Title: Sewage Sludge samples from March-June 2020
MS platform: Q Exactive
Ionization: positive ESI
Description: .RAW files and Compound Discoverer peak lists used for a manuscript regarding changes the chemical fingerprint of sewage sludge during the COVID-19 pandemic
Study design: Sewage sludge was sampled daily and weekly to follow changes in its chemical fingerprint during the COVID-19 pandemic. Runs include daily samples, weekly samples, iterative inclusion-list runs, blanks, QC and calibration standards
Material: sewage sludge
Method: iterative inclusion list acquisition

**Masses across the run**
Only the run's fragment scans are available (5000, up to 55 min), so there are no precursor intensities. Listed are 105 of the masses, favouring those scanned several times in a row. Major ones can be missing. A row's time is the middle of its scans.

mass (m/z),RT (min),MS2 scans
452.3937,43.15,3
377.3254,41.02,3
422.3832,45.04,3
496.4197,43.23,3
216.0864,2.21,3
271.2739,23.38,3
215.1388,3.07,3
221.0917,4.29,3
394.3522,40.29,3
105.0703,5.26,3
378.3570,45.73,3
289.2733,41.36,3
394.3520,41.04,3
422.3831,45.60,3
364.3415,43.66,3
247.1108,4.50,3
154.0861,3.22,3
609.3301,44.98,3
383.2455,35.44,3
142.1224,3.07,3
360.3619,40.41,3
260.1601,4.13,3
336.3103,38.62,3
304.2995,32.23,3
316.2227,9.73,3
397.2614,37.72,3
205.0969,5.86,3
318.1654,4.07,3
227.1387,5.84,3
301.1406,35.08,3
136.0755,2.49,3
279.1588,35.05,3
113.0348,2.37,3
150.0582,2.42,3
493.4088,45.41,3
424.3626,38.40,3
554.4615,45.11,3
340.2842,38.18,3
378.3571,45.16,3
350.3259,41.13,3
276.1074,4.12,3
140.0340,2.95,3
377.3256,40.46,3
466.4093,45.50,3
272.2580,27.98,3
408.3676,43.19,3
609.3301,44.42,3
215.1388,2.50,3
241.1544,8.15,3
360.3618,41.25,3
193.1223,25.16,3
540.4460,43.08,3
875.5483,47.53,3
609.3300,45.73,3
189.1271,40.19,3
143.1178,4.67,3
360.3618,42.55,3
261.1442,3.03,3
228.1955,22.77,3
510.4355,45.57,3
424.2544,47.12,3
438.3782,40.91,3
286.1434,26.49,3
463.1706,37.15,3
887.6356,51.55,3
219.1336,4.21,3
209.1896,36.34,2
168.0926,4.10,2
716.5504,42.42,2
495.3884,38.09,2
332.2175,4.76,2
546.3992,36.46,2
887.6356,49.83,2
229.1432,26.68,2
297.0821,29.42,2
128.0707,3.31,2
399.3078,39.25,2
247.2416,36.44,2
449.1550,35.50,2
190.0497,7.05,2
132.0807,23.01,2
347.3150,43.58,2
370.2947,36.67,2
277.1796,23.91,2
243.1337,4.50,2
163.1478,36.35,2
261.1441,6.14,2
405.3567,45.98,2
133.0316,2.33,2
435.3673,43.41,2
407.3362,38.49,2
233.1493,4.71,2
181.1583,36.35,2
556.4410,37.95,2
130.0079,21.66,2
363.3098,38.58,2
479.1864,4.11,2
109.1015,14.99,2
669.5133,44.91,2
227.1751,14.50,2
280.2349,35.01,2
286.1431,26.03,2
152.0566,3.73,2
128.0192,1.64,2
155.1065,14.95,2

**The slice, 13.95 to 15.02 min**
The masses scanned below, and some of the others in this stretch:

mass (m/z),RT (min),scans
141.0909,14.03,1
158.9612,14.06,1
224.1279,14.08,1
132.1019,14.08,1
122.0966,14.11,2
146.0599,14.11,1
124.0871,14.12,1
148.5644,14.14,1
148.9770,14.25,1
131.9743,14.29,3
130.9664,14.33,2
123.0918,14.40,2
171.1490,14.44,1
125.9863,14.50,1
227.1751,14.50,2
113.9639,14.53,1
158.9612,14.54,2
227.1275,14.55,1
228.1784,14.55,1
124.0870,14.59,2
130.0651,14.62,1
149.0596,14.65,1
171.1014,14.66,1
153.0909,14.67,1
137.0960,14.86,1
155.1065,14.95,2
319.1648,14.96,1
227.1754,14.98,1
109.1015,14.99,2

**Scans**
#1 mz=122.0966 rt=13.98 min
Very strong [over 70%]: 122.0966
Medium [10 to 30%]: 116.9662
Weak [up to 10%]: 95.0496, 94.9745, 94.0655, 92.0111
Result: Ion formula probably C8H12N+. A better scan would help confirm this.

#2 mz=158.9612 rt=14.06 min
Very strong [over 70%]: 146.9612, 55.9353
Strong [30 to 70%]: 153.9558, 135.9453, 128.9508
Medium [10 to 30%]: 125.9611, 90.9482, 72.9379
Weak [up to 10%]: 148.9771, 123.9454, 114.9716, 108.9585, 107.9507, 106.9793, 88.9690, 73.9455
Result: Reads as inorganic or metal-containing ion. Confidence 0.80.

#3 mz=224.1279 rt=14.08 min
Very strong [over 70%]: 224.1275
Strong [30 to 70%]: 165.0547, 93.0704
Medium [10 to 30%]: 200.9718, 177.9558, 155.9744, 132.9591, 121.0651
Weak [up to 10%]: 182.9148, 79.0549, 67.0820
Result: Ion formula probably C12H18NO3+. Confidence 0.82.
Peak formulas, by exact mass:
79.0549: C6H7+
93.0704: C7H9+
121.0651: C8H9O+
165.0547: C9H9O3+ (C3H9N lost)
224.1275: C12H18NO3+ (precursor)

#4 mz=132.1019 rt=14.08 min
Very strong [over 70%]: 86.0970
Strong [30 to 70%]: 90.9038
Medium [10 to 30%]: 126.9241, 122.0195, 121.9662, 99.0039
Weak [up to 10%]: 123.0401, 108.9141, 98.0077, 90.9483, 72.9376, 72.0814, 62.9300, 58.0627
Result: [M+H]+ of C6H13NO2; a weak lead is Leucine, CC(C)CC(N)C(=O)O or something close to it. Confidence 0.56. Likely class: Carboxylic acids and derivatives.
Peak formulas, by exact mass:
72.0814: C4H10N+ (C2H4O2 lost)
86.0970: C5H12N+ (CH2O2 lost)

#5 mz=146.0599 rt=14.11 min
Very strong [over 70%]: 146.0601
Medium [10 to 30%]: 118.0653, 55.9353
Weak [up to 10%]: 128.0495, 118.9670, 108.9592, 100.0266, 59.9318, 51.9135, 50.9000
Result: Composition C9H8NO+; not identified further.

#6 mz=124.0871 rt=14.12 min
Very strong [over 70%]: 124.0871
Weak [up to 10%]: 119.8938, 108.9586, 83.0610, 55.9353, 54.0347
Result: Ion formula probably C6H10N3+. A better scan would help confirm this.

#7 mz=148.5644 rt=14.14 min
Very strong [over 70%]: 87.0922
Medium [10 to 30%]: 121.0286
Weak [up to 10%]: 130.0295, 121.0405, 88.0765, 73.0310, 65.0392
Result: No formula scored well. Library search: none.

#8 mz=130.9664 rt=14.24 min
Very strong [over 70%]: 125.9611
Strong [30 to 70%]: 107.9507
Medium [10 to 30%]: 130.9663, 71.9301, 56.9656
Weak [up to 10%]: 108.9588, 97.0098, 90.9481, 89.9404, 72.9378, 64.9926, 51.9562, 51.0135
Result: Reads as inorganic or metal-containing ion. Confidence 0.80.

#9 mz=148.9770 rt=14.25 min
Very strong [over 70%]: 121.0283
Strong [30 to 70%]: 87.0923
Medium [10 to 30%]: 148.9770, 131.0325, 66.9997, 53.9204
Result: No formula scored well. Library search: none.

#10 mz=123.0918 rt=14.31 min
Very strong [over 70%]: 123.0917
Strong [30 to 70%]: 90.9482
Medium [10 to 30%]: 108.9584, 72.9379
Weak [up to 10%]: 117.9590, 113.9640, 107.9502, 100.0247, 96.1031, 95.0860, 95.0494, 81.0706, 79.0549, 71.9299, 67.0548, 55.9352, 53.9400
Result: Ion formula probably C7H11N2+. This spectrum alone may not be enough to confirm it.

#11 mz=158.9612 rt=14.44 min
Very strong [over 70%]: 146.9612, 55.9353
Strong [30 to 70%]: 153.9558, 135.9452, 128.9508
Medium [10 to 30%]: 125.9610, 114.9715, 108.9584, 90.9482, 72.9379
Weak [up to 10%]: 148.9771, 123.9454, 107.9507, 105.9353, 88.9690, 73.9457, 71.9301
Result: Reads as inorganic or metal-containing ion. Confidence 0.80.

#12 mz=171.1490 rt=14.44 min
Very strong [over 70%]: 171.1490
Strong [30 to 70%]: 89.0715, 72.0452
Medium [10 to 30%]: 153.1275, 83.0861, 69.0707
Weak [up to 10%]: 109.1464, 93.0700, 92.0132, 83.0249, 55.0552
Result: Tentatively 3-Cyclohexyl-1,1-dimethylurea, CN(C)C(=O)NC1CCCCC1 (C9H18N2O, [M+H]+). Confidence 0.60.
Structure candidates for C9H18N2O [M+H]+, most likely first:
3-Cyclohexyl-1,1-dimethylurea, CN(C)C(=O)NC1CCCCC1 (60%)
not listed (40%)
Peak formulas, by exact mass:
55.0552: C4H7+
69.0707: C5H9+
72.0452: C3H6NO+ (C6H13N lost)
83.0861: C6H11+ (C3H8N2O lost)
89.0715: C3H9N2O+ (C6H10 lost)
93.0700: C7H9+
171.1490: C9H19N2O+ (precursor)

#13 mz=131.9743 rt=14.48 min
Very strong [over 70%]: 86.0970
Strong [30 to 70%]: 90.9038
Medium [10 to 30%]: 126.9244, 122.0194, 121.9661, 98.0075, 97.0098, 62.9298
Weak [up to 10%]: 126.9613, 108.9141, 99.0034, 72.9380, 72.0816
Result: Reads as inorganic or metal-containing ion. A better scan would help confirm this. Confidence 0.76.

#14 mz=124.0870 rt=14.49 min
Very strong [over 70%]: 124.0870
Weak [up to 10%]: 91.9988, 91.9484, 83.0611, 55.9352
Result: Ion formula probably C6H10N3+. A better scan would help confirm this.

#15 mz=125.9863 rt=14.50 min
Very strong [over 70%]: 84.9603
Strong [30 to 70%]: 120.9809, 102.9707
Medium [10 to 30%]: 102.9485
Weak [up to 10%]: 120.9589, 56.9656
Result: Reads as inorganic or metal-containing ion. Confidence 0.80.

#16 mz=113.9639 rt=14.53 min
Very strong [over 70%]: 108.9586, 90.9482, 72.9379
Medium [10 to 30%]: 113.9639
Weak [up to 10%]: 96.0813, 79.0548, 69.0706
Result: Probably not a sample metabolite as such: iron adduct ion, FeC2H4NO+. Confidence 0.97.

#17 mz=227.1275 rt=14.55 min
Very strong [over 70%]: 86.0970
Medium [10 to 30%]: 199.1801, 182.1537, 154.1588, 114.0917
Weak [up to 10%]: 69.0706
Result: Low-mass fragments fit 86.0970 C5H12N+. Often a marker: 86.0970 (leucine or isoleucine immonium); isomers are possible. No formula scored well. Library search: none.

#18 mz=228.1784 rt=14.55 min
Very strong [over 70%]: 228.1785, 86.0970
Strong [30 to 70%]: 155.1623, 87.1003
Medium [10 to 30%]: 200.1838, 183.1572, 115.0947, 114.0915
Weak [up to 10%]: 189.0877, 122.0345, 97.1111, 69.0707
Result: Composition C12H23N2O2+; not identified further. What was isolated is the M+1 isotope of that ion.

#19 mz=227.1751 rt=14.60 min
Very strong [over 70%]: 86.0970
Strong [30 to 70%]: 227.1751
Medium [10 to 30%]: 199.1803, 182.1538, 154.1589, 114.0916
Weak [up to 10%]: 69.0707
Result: [M+H]+ of C12H22N2O2; a weak lead is Cyclo(L-leucyl-leucyl), CC(C)CC1NC(=O)C(CC(C)C)NC1=O or something close to it. Confidence 0.52. Likely class: Carboxylic acids and derivatives.
Peak formulas, by exact mass:
69.0707: C5H9+
86.0970: C5H12N+
114.0916: C6H12NO+
154.1589: C10H20N+ (C2H3NO2 lost)
182.1538: C11H20NO+ (CH3NO lost)
199.1803: C11H23N2O+ (CO lost)
227.1751: C12H23N2O2+ (precursor)

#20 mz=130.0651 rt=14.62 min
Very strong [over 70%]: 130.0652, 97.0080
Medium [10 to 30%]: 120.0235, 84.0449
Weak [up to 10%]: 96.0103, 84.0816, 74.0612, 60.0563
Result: Composition C9H8N+; not identified further. A better scan would help confirm this. Much of the strong signal is not assigned to this ion.

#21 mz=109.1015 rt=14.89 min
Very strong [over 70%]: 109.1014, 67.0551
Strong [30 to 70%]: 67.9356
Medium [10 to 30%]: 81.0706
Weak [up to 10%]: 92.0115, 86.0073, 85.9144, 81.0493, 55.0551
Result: Composition C8H13+; not identified further. Confidence 1.00.
Peak formulas, by exact mass:
55.0551: C4H7+ (C4H6 lost)
67.0551: C5H7+ (C3H6 lost)
81.0706: C6H9+ (C2H4 lost)
109.1014: C8H13+ (precursor)

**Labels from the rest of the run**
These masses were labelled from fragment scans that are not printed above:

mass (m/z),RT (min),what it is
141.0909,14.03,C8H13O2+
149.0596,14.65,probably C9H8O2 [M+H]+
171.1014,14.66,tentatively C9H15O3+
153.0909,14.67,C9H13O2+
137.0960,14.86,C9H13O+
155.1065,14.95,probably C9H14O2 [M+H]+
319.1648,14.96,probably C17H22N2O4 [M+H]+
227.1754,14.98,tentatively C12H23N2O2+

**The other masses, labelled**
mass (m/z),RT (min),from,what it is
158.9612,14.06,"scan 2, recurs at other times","probably an inorganic or metal-containing ion (perhaps background, or a peak's tail)"
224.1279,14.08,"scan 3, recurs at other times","tentatively C12H18NO3+ (perhaps background, or a peak's tail)"
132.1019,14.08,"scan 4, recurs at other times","tentatively Leucine or an isomer, C6H13NO2 [M+H]+ (perhaps background, or a peak's tail)"
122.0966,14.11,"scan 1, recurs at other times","tentatively C8H12N+ (perhaps background, or a peak's tail)"
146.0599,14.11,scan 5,probably C9H8NO+
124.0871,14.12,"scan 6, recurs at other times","tentatively C6H10N3+ (perhaps background, or a peak's tail)"
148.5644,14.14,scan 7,no label
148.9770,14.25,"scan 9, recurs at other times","no label (perhaps background, or a peak's tail)"
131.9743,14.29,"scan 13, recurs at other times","probably an inorganic or metal-containing ion (perhaps background, or a peak's tail)"
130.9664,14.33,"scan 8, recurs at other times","probably an inorganic or metal-containing ion (perhaps background, or a peak's tail)"
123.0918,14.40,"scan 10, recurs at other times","tentatively C7H11N2+ (perhaps background, or a peak's tail)"
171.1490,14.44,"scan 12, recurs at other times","tentatively 3-Cyclohexyl-1,1-dimethylurea, C9H18N2O [M+H]+ (perhaps background, or a peak's tail)"
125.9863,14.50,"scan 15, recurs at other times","probably an inorganic or metal-containing ion (perhaps background, or a peak's tail)"
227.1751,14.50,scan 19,"tentatively Cyclo(L-leucyl-leucyl) or an isomer, C12H22N2O2 [M+H]+"
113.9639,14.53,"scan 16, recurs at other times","probably an iron adduct ion (perhaps background, or a peak's tail)"
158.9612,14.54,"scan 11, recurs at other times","probably an inorganic or metal-containing ion (perhaps background, or a peak's tail)"
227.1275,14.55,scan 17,no label
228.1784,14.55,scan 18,perhaps an isotope peak of C12H23N2O2+
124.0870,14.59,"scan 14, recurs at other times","tentatively C6H10N3+ (perhaps background, or a peak's tail)"
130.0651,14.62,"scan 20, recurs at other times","probably C9H8N+ (the spectrum may be mixed) (perhaps background, or a peak's tail)"
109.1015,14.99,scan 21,C8H13+